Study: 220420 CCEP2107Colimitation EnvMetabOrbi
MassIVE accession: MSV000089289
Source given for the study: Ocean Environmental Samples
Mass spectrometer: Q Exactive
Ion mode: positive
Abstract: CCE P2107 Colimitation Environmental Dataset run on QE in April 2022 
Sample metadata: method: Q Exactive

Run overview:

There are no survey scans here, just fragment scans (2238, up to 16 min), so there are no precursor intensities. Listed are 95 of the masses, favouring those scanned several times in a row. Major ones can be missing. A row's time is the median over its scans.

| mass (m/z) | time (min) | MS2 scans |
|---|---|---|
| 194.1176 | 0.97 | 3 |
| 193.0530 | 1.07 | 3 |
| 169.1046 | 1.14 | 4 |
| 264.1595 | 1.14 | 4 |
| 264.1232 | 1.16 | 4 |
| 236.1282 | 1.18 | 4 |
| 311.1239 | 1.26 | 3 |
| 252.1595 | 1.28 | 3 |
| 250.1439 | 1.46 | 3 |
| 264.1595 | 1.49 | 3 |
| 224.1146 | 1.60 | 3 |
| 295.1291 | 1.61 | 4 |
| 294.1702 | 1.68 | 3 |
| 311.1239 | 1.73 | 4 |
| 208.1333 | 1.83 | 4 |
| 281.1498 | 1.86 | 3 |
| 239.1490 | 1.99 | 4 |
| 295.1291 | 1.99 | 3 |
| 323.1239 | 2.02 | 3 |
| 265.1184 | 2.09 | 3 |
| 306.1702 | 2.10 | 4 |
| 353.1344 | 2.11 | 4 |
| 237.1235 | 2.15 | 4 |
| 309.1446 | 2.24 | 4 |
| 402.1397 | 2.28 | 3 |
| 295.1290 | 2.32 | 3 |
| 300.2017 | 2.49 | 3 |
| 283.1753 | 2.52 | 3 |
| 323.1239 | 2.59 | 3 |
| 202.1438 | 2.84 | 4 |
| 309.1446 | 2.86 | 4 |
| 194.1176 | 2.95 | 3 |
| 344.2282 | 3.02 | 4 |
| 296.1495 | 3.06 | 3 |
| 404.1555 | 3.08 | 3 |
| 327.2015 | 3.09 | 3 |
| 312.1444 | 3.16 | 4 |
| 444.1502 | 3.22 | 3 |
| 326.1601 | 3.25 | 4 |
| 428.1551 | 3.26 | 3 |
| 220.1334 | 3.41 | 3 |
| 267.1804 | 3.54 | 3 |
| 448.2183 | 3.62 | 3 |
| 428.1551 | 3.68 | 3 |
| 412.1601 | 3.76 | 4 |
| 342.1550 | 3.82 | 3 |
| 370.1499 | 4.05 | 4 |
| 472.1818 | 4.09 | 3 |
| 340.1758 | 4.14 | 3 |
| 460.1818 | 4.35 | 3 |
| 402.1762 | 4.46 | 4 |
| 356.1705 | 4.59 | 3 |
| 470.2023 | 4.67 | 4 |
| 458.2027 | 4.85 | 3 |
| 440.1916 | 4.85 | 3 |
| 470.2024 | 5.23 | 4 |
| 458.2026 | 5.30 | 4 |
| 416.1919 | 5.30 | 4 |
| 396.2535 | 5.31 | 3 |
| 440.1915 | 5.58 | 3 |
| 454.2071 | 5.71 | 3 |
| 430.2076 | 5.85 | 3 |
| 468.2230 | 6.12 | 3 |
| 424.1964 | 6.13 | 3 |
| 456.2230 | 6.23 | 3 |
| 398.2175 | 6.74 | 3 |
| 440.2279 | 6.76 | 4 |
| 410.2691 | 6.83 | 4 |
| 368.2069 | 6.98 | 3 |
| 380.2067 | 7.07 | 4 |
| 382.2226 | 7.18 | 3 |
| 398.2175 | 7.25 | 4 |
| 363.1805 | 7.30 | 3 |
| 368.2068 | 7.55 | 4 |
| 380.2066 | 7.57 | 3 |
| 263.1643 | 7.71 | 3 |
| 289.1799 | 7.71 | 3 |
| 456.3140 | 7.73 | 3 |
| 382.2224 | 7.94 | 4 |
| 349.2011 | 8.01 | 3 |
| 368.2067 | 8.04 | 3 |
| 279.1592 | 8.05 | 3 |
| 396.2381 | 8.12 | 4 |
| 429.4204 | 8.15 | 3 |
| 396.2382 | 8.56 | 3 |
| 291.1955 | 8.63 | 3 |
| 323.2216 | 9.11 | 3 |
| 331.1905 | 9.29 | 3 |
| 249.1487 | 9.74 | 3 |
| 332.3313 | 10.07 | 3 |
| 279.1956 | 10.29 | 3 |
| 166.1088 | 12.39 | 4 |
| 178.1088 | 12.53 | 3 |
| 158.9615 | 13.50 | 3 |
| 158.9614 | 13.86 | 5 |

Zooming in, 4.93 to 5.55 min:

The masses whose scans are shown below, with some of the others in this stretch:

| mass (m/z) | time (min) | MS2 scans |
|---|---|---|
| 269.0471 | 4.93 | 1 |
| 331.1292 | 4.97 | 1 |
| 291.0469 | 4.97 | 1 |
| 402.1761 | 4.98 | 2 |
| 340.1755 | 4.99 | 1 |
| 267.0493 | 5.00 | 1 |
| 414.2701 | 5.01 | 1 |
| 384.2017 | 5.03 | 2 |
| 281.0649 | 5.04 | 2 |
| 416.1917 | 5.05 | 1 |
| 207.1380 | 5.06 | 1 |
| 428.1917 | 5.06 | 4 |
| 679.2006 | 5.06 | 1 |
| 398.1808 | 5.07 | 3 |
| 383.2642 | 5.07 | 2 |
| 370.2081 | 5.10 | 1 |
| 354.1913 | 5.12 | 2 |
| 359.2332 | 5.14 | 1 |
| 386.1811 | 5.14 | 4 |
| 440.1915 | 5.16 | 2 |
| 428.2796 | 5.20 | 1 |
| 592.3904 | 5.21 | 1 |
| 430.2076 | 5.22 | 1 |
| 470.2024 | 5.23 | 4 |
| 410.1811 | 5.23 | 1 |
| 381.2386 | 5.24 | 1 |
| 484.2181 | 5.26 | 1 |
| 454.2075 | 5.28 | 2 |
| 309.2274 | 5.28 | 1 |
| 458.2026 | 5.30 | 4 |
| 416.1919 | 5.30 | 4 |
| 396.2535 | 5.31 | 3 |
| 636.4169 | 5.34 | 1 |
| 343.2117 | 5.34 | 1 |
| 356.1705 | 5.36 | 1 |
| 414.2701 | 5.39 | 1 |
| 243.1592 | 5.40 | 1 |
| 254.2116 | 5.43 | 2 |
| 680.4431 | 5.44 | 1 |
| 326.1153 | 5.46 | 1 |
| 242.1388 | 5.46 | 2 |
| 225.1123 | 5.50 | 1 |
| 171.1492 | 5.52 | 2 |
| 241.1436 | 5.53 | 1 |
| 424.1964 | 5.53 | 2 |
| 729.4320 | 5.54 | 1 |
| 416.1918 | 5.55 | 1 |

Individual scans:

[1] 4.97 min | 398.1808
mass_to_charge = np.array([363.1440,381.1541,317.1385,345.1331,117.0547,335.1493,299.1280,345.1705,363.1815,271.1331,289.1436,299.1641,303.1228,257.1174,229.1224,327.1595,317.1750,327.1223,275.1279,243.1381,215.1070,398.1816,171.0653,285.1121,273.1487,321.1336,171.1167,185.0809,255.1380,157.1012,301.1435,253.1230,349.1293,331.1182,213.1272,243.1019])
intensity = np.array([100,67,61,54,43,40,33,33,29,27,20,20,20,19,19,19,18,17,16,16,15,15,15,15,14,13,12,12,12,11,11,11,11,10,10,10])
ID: C19H28NO8+; most likely C19H24O8 as [M+NH4]+. No structure assigned.
Assigned peaks:
- 398.1816 C19H28NO8+ precursor
- 381.1541 C19H25O8+ loss of NH3
- 363.1440 C19H23O7+ loss of H2O + NH3
- 349.1293 C18H21O7+
- 345.1331 C19H21O6+ loss of 2 H2O + NH3
- 335.1493 C18H23O6+ loss of CH5NO2
- 331.1182 C18H19O6+
- 327.1223 C19H19O5+
- 321.1336 C17H21O6+ loss of C2H7NO2
- 317.1385 C18H21O5+
- 303.1228 C17H19O5+
- 301.1435 C18H21O4+
- 299.1280 C18H19O4+
- 289.1436 C17H21O4+ loss of C2H7NO4
- 285.1121 C17H17O4+
- 275.1279 C16H19O4+ loss of C3H9NO4
- 273.1487 C17H21O3+ loss of C2H7NO5
- 271.1331 C17H19O3+
- 257.1174 C16H17O3+
- 255.1380 C17H19O2+
- 253.1230 C17H17O2+
- 243.1381 C16H19O2+ loss of C3H9NO6
- 229.1224 C15H17O2+ loss of C4H11NO6
- 215.1070 C14H15O2+ loss of C5H13NO6
- 213.1272 C15H17O+ loss of C4H11NO7
- 185.0809 C9H13O4+
- 171.1167 C13H15+
- 171.0653 C8H11O4+
- 157.1012 C12H13+
- 117.0547 C5H9O3+

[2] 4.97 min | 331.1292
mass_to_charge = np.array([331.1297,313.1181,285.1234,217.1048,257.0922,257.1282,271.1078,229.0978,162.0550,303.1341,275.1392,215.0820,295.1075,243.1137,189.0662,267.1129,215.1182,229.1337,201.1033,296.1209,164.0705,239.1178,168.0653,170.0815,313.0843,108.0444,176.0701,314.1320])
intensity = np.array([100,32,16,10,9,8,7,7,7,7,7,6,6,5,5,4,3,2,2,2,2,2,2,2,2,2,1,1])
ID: Ion formula C17H19N2O5+; adduct and structure open.
Assigned peaks:
- 331.1297 C17H19N2O5+ precursor
- 313.1181 C17H17N2O4+ loss of H2O
- 303.1341 C16H19N2O4+ loss of CO
- 295.1075 C17H15N2O3+ loss of 2 H2O
- 285.1234 C16H17N2O3+ loss of CH2O2
- 275.1392 C15H19N2O3+ loss of C2O2
- 271.1078 C15H15N2O3+ loss of C2H4O2
- 267.1129 C16H15N2O2+ loss of CH2O2 + H2O
- 257.1282 C15H17N2O2+ loss of C2H2O3
- 257.0922 C14H13N2O3+ loss of C3H6O2
- 243.1137 C14H15N2O2+ loss of C3H4O3
- 239.1178 C15H15N2O+ loss of C2H4O4
- 229.1337 C14H17N2O+ loss of C3H2O4
- 229.0978 C13H13N2O2+ loss of C4H6O3
- 215.1182 C13H15N2O+ loss of C4H4O4
- 215.0820 C12H11N2O2+ loss of C5H8O3
- 201.1033 C12H13N2O+ loss of C5H6O4
- 189.0662 C10H9N2O2+ loss of C7H10O3
- 176.0701 C10H10NO2+ loss of C7H9NO3
- 170.0815 C8H12NO3+ loss of C9H7NO2
- 168.0653 C8H10NO3+ loss of C9H9NO2
- 164.0705 C9H10NO2+ loss of C8H9NO3
- 162.0550 C9H8NO2+ loss of C8H11NO3
- 108.0444 C6H6NO+

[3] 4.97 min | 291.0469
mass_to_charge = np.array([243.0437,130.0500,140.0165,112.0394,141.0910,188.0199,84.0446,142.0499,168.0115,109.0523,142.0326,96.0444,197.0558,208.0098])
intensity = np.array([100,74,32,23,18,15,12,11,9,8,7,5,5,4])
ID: C10H15N2O4S2+; most likely C10H14N2O4S2 as [M+H]+. No structure assigned. Likely class: Carboxylic acids and derivatives.
Assigned peaks:
- 243.0437 C9H11N2O4S+ loss of CH4S
- 208.0098 C6H10NO3S2+ loss of C4H5NO
- 197.0558 C8H9N2O4+ loss of C2H6S2
- 188.0199 C7H10NOS2+ loss of C3H5NO3
- 168.0115 C7H6NO2S+ loss of C3H9NO2S
- 142.0499 C6H8NO3+ loss of C4H7NOS2
- 142.0326 C6H8NOS+ loss of C4H7NO3S
- 141.0910 C8H13O2+ loss of C2H2N2O2S2
- 140.0165 C6H6NOS+ loss of C4H9NO3S
- 130.0500 C5H8NO3+ loss of C5H7NOS2
- 112.0394 C5H6NO2+ loss of C5H9NO2S2
- 96.0444 C5H6NO+ loss of C5H9NO3S2
- 84.0446 C4H6NO+

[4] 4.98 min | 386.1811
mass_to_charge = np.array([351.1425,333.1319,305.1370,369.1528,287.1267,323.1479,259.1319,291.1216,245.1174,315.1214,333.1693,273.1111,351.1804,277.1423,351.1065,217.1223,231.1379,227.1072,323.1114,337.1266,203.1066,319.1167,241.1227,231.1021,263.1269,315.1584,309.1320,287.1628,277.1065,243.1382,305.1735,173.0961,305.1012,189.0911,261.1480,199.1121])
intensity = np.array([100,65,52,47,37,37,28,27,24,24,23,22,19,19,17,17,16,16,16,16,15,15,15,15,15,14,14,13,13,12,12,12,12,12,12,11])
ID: C18H28NO8+; most likely C18H24O8 as [M+NH4]+. No structure assigned.

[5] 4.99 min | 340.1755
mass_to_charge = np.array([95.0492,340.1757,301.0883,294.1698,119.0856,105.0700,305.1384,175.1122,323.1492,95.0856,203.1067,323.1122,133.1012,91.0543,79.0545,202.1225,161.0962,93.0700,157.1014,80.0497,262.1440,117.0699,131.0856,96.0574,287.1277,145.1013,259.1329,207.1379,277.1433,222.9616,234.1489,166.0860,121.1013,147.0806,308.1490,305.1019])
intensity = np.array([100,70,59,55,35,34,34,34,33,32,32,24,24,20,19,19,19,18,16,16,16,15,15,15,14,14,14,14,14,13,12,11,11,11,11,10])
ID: Ion formula C17H26NO6+; adduct and structure open.
Assigned peaks:
- 340.1757 C17H26NO6+ precursor
- 323.1492 C17H23O6+ loss of NH3
- 308.1490 C16H22NO5+ loss of CH4O
- 305.1384 C17H21O5+ loss of H2O + NH3
- 294.1698 C16H24NO4+ loss of CH2O2
- 287.1277 C17H19O4+ loss of 2 H2O + NH3
- 277.1433 C16H21O4+ loss of CH5NO2
- 262.1440 C15H20NO3+ loss of C2H6O3
- 259.1329 C16H19O3+
- 234.1489 C14H20NO2+ loss of C3H6O4
- 207.1379 C13H19O2+ loss of C4H7NO4
- 203.1067 C13H15O2+ loss of C4H11NO4
- 202.1225 C13H16NO+ loss of C4H10O5
- 175.1122 C12H15O+ loss of C5H11NO5
- 166.0860 C9H12NO2+ loss of C8H14O4
- 161.0962 C11H13O+ loss of C6H13NO5
- 157.1014 C12H13+ loss of C5H13NO6
- 147.0806 C10H11O+ loss of C7H15NO5
- 133.1012 C10H13+
- 131.0856 C10H11+
- 121.1013 C9H13+
- 119.0856 C9H11+
- 117.0699 C9H9+
- 105.0700 C8H9+
- 95.0856 C7H11+
- 95.0492 C6H7O+
- 93.0700 C7H9+
- 91.0543 C7H7+
- 79.0545 C6H7+

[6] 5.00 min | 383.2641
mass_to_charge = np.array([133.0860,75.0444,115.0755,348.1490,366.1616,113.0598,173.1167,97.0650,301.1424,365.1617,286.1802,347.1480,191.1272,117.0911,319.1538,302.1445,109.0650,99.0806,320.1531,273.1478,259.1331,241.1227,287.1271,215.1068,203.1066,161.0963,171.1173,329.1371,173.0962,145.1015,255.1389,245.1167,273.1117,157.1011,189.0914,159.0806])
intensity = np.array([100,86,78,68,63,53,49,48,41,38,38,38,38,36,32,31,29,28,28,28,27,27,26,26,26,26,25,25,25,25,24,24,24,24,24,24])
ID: C18H39O8+; most likely C18H38O8 as [M+H]+. No structure assigned.
Assigned peaks:
- 203.1066 C13H15O2+
- 191.1272 C9H19O4+ loss of C9H20O4
- 189.0914 C12H13O2+
- 173.1167 C9H17O3+
- 173.0962 C12H13O+
- 171.1173 C13H15+
- 161.0963 C11H13O+
- 159.0806 C11H11O+
- 157.1011 C12H13+
- 133.0860 C6H13O3+
- 117.0911 C6H13O2+
- 115.0755 C6H11O2+
- 113.0598 C6H9O2+
- 109.0650 C7H9O+
- 99.0806 C6H11O+
- 97.0650 C6H9O+
- 75.0444 C3H7O2+

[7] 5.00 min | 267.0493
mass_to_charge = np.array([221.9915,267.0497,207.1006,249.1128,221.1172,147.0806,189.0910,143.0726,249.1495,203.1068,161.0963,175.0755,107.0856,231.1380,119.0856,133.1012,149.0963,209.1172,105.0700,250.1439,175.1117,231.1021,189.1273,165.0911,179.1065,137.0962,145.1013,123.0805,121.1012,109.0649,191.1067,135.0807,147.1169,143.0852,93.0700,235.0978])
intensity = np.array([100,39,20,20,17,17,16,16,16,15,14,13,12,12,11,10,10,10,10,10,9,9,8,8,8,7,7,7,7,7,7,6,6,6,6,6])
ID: C12H16BrN2+; most likely C12H15BrN2 as [M+H]+. No structure assigned.

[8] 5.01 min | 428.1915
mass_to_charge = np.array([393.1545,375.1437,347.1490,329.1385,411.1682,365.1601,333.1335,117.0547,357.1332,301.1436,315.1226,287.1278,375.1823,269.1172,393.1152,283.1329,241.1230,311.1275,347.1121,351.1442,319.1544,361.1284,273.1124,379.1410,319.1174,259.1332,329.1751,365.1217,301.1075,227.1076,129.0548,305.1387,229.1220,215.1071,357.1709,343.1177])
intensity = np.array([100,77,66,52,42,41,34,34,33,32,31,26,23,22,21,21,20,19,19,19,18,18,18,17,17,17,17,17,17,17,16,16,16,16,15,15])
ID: C20H30NO9+; most likely C20H26O9 as [M+NH4]+. No structure assigned.
Assigned peaks:
- 393.1545 C20H25O8+ loss of H2O + NH3
- 375.1437 C20H23O7+ loss of 2 H2O + NH3
- 365.1601 C19H25O7+ loss of CH5NO2
- 361.1284 C19H21O7+
- 357.1332 C20H21O6+
- 351.1442 C18H23O7+ loss of C2H7NO2
- 347.1490 C19H23O6+
- 347.1121 C18H19O7+
- 343.1177 C19H19O6+
- 333.1335 C18H21O6+
- 329.1385 C19H21O5+
- 319.1544 C18H23O5+ loss of C2H7NO4
- 319.1174 C17H19O6+
- 315.1226 C18H19O5+
- 311.1275 C19H19O4+
- 305.1387 C17H21O5+ loss of C3H9NO4
- 301.1436 C18H21O4+
- 301.1075 C17H17O5+
- 287.1278 C17H19O4+
- 283.1329 C18H19O3+
- 269.1172 C17H17O3+
- 259.1332 C16H19O3+ loss of C4H11NO6
- 229.1220 C15H17O2+ loss of C5H13NO7
- 227.1076 C15H15O2+
- 215.1071 C14H15O2+
- 129.0548 C6H9O3+
- 117.0547 C5H9O3+

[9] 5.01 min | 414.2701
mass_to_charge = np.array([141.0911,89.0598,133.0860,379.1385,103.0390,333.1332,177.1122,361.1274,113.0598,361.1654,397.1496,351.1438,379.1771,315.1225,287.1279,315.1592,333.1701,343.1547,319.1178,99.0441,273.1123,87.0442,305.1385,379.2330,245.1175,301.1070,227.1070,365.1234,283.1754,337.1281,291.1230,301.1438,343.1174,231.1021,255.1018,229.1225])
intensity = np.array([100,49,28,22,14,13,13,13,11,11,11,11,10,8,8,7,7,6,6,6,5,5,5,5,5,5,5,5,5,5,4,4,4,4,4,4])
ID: C18H40NO9+; most likely C18H36O9 as [M+NH4]+. No structure assigned.
Assigned peaks:
- 379.2330 C18H35O8+ loss of H2O + NH3
- 283.1754 C12H27O7+ loss of C6H13NO2
- 227.1070 C15H15O2+
- 177.1122 C8H17O4+
- 141.0911 C8H13O2+
- 133.0860 C6H13O3+
- 113.0598 C6H9O2+
- 103.0390 C4H7O3+
- 99.0441 C5H7O2+
- 89.0598 C4H9O2+
- 87.0442 C4H7O2+

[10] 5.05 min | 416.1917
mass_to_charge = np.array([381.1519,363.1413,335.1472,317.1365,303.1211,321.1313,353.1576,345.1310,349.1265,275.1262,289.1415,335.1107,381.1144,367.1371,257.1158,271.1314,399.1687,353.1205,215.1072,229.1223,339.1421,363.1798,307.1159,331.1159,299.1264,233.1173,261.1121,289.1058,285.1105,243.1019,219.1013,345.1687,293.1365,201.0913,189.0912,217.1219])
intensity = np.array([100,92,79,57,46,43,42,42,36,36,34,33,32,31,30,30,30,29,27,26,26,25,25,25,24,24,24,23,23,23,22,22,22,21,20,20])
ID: Ion formula C19H30NO9+; adduct and structure open. Another ion of the same compound would help confirm this.

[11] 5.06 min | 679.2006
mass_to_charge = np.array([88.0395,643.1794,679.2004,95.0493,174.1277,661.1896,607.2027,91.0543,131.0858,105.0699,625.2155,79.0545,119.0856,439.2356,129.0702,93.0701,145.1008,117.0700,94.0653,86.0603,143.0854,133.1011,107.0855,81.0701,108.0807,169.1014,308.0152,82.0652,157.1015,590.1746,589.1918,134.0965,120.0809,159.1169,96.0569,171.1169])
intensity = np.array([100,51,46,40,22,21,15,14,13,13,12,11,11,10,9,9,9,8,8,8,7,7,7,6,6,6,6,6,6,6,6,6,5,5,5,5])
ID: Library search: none. Formula: undetermined. Mass differences fit H2O to 661.1896, 2 H2O to 643.1794. Small ions: 174.1277 C12H16N+, 169.1014 C13H13+, 159.1169 C12H15+, 157.1015 C12H13+, 143.0854 C11H11+, 134.0965 C9H12N+, 133.1011 C10H13+, 131.0858 C10H11+, 129.0702 C10H9+, 120.0809 C8H10N+, 119.0856 C9H11+, 117.0700 C9H9+, 108.0807 C7H10N+, 107.0855 C8H11+, 105.0699 C8H9+, 95.0493 C6H7O+, 94.0653 C6H8N+, 93.0701 C7H9+, 91.0543 C7H7+, 88.0395 C3H6NO2+, 86.0603 C4H8NO+, 82.0652 C5H8N+, 81.0701 C6H9+, 79.0545 C6H7+.

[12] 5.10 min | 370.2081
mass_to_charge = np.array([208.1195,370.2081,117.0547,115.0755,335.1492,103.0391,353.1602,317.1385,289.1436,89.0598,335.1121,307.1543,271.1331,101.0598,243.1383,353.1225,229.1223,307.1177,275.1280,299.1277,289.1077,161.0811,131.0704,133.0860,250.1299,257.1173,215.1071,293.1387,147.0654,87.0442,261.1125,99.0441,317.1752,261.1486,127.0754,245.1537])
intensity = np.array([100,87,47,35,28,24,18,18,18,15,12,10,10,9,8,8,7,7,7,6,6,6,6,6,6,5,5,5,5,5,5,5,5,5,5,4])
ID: Ion formula probably C15H32NO9+. A better scan would help confirm this.

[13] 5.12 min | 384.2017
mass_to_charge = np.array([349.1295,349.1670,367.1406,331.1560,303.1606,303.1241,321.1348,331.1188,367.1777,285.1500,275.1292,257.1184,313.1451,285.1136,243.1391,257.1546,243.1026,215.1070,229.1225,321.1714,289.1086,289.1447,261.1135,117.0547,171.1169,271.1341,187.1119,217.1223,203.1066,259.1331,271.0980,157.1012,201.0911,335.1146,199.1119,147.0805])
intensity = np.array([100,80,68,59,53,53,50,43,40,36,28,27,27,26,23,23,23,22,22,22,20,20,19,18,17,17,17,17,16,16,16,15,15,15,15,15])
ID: C19H30NO7+; most likely C19H26O7 as [M+NH4]+. No structure assigned.

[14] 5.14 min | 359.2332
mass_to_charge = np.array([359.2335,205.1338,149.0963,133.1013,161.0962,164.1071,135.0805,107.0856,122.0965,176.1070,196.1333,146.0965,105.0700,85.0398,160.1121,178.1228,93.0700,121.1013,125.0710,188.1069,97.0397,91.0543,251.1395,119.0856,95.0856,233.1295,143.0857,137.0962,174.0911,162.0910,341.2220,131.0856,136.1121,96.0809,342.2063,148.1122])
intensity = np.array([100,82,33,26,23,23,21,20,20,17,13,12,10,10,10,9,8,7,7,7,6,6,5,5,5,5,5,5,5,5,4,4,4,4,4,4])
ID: Ion formula C21H31N2O3+; adduct and structure open.
Assigned peaks:
- 359.2335 C21H31N2O3+ precursor
- 342.2063 C21H28NO3+ loss of NH3
- 341.2220 C21H29N2O2+ loss of H2O
- 251.1395 C13H19N2O3+ loss of C8H12
- 233.1295 C13H17N2O2+ loss of C8H14O
- 205.1338 C12H17N2O+ loss of C9H14O2
- 196.1333 C11H18NO2+ loss of C10H13NO
- 188.1069 C12H14NO+ loss of C9H17NO2
- 178.1228 C11H16NO+ loss of C10H15NO2
- 176.1070 C11H14NO+ loss of C10H17NO2
- 174.0911 C11H12NO+ loss of C10H19NO2
- 164.1071 C10H14NO+ loss of C11H17NO2
- 162.0910 C10H12NO+ loss of C11H19NO2
- 161.0962 C11H13O+ loss of C10H18N2O2
- 160.1121 C11H14N+ loss of C10H17NO3
- 149.0963 C10H13O+
- 148.1122 C10H14N+
- 146.0965 C10H12N+
- 143.0857 C11H11+
- 137.0962 C9H13O+
- 136.1121 C9H14N+
- 135.0805 C9H11O+
- 133.1013 C10H13+
- 131.0856 C10H11+
- 125.0710 C6H9N2O+
- 122.0965 C8H12N+
- 121.1013 C9H13+
- 119.0856 C9H11+
- 107.0856 C8H11+
- 105.0700 C8H9+
- 97.0397 C4H5N2O+
- 96.0809 C6H10N+
- 95.0856 C7H11+
- 93.0700 C7H9+
- 91.0543 C7H7+
- 85.0398 C3H5N2O+

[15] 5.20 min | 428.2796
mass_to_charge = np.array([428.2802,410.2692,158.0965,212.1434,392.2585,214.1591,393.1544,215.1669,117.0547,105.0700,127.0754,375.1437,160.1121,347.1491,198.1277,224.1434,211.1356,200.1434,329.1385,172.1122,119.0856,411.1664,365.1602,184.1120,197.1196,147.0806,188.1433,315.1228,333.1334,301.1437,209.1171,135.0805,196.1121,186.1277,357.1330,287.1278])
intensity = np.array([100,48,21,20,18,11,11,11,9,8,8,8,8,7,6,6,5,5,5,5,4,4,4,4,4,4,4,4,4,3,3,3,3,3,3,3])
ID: Ion formula probably C26H38NO4+.
Assigned peaks:
- 428.2802 C26H38NO4+ precursor
- 410.2692 C26H36NO3+ loss of H2O
- 392.2585 C26H34NO2+ loss of 2 H2O
- 301.1437 C18H21O4+ loss of C8H17N
- 287.1278 C17H19O4+ loss of C9H19N
- 224.1434 C16H18N+
- 215.1669 C15H21N+•
- 214.1591 C15H20N+
- 212.1434 C15H18N+
- 211.1356 C15H17N+•
- 209.1171 C12H17O3+
- 200.1434 C14H18N+
- 198.1277 C14H16N+
- 196.1121 C14H14N+
- 188.1433 C13H18N+
- 186.1277 C13H16N+
- 184.1120 C13H14N+
- 172.1122 C12H14N+
- 160.1121 C11H14N+
- 158.0965 C11H12N+
- 147.0806 C10H11O+
- 135.0805 C9H11O+
- 127.0754 C7H11O2+
- 119.0856 C9H11+
- 117.0547 C5H9O3+
- 105.0700 C8H9+

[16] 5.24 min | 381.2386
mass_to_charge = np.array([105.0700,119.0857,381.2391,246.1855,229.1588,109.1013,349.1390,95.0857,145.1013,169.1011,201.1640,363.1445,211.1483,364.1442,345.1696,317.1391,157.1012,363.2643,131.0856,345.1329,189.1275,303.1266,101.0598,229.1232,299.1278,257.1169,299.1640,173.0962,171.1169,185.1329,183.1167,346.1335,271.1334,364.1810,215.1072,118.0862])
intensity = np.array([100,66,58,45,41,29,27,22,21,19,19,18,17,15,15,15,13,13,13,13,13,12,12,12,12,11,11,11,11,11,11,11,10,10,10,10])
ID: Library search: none. Ranked ion formulas (unconfirmed): C20H33N2O5+, score 0.25. Small ions: 171.1169 C13H15+, 169.1011 C13H13+, 157.1012 C12H13+, 131.0856 C10H11+, 119.0857 C9H11+, 118.0862 C5H12NO2+, 109.1013 C8H13+, 105.0700 C8H9+, 101.0598 C5H9O2+, 95.0857 C7H11+.

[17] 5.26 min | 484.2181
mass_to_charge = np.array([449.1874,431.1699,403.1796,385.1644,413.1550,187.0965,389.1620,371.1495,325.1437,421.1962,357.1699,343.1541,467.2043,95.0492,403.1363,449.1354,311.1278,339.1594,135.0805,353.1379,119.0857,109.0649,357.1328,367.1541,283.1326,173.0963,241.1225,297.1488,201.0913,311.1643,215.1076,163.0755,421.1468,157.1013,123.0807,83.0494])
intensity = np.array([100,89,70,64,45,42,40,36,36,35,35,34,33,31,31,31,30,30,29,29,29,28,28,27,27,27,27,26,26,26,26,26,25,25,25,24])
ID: C23H34NO10+; most likely C23H30O10 as [M+NH4]+. No structure assigned.
Assigned peaks:
- 431.1699 C23H27O8+ loss of 2 H2O + NH3
- 385.1644 C22H25O6+
- 371.1495 C21H23O6+
- 367.1541 C22H23O5+
- 357.1699 C21H25O5+
- 357.1328 C20H21O6+
- 353.1379 C21H21O5+
- 343.1541 C20H23O5+
- 339.1594 C21H23O4+
- 325.1437 C20H21O4+
- 311.1643 C20H23O3+
- 241.1225 C16H17O2+
- 215.1076 C14H15O2+
- 201.0913 C13H13O2+
- 187.0965 C9H15O4+
- 173.0963 C12H13O+
- 163.0755 C10H11O2+
- 157.1013 C12H13+
- 135.0805 C9H11O+
- 123.0807 C8H11O+
- 119.0857 C9H11+
- 109.0649 C7H9O+
- 95.0492 C6H7O+
- 83.0494 C5H7O+

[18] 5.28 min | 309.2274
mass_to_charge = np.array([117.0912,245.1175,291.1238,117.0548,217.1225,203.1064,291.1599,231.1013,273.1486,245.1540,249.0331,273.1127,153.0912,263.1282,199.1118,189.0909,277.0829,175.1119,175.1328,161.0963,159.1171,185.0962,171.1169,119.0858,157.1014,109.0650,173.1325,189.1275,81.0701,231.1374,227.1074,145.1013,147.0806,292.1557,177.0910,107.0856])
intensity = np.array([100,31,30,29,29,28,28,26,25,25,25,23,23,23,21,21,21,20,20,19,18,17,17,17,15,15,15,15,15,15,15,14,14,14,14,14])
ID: C15H33O6+; most likely C15H32O6 as [M+H]+. No structure assigned. Much of the strong signal is not assigned to this ion.

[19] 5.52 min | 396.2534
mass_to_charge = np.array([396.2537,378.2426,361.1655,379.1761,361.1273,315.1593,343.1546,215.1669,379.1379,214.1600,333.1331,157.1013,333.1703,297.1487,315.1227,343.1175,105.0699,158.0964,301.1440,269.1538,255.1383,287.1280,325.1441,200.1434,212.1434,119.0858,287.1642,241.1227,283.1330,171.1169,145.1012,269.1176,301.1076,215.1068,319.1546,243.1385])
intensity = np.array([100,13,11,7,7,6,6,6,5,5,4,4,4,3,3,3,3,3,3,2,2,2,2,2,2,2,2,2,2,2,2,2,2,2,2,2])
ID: Ion formula C25H34NO3+; adduct and structure open. A better scan would help confirm this.
Assigned peaks:
- 396.2537 C25H34NO3+ precursor
- 378.2426 C25H32NO2+ loss of H2O
- 297.1487 C19H21O3+ loss of C6H13N
- 287.1642 C18H23O3+ loss of C7H11N
- 283.1330 C18H19O3+ loss of C7H15N
- 269.1538 C18H21O2+ loss of C7H13NO
- 269.1176 C17H17O3+ loss of C8H17N
- 255.1383 C17H19O2+ loss of C8H15NO
- 243.1385 C16H19O2+ loss of C9H15NO
- 241.1227 C16H17O2+ loss of C9H17NO
- 215.1669 C15H21N+•
- 215.1068 C14H15O2+ loss of C11H19NO
- 214.1600 C15H20N+ loss of C10H14O3
- 212.1434 C15H18N+ loss of C10H16O3
- 200.1434 C14H18N+ loss of C11H16O3
- 171.1169 C13H15+
- 158.0964 C11H12N+
- 157.1013 C12H13+
- 119.0858 C9H11+
- 105.0699 C8H9+

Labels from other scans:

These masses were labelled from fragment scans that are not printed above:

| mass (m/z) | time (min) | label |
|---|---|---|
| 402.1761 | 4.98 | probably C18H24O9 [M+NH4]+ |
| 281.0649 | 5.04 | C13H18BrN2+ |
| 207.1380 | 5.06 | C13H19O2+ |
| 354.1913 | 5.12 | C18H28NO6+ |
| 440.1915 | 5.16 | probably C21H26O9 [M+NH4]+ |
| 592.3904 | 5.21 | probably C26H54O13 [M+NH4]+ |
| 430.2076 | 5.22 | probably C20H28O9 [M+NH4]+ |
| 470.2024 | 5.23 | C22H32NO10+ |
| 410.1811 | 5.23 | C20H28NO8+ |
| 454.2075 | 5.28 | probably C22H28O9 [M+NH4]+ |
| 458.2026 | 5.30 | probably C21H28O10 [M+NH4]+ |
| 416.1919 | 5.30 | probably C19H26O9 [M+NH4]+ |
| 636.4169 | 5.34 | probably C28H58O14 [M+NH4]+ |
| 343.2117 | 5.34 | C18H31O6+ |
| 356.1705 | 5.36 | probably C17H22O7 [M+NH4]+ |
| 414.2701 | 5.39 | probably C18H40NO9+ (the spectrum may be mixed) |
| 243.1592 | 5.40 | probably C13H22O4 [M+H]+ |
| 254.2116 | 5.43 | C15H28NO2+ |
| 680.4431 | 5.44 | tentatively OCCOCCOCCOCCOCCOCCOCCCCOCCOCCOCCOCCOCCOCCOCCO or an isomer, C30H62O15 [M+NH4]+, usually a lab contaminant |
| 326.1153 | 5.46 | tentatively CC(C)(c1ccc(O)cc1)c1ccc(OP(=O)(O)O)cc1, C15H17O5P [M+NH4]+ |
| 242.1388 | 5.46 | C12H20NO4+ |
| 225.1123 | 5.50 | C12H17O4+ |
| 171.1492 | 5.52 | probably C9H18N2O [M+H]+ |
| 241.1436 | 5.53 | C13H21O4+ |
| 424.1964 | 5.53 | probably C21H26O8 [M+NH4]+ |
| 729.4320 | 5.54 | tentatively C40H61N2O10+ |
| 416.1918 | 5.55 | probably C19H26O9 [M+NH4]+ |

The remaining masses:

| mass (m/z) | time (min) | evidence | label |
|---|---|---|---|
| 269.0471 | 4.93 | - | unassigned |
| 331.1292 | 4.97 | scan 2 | C17H19N2O5+ |
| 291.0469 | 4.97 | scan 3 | probably C10H14N2O4S2 [M+H]+ |
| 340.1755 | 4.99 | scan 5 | C17H26NO6+ |
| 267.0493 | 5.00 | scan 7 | probably C12H15BrN2 [M+H]+ |
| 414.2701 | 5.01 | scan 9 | probably C18H36O9 [M+NH4]+ |
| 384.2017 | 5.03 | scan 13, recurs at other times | probably C19H26O7 [M+NH4]+ (perhaps background, or a peak's tail) |
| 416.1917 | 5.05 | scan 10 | probably C19H30NO9+ |
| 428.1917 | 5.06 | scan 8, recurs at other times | probably C20H26O9 [M+NH4]+ (perhaps background, or a peak's tail) |
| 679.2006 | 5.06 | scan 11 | unassigned |
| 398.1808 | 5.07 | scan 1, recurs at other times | probably C19H24O8 [M+NH4]+ (perhaps background, or a peak's tail) |
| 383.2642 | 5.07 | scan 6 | probably C18H38O8 [M+H]+ |
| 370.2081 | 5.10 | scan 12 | tentatively C15H32NO9+ |
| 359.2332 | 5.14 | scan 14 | C21H31N2O3+ |
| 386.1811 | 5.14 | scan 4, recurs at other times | probably C18H24O8 [M+NH4]+ (perhaps background, or a peak's tail) |
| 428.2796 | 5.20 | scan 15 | tentatively C26H38NO4+ |
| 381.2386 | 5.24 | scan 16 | unassigned |
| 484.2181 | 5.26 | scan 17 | probably C23H30O10 [M+NH4]+ |
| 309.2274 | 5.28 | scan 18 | probably C15H32O6 [M+H]+ (the spectrum may be mixed) |
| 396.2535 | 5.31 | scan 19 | probably C25H34NO3+ |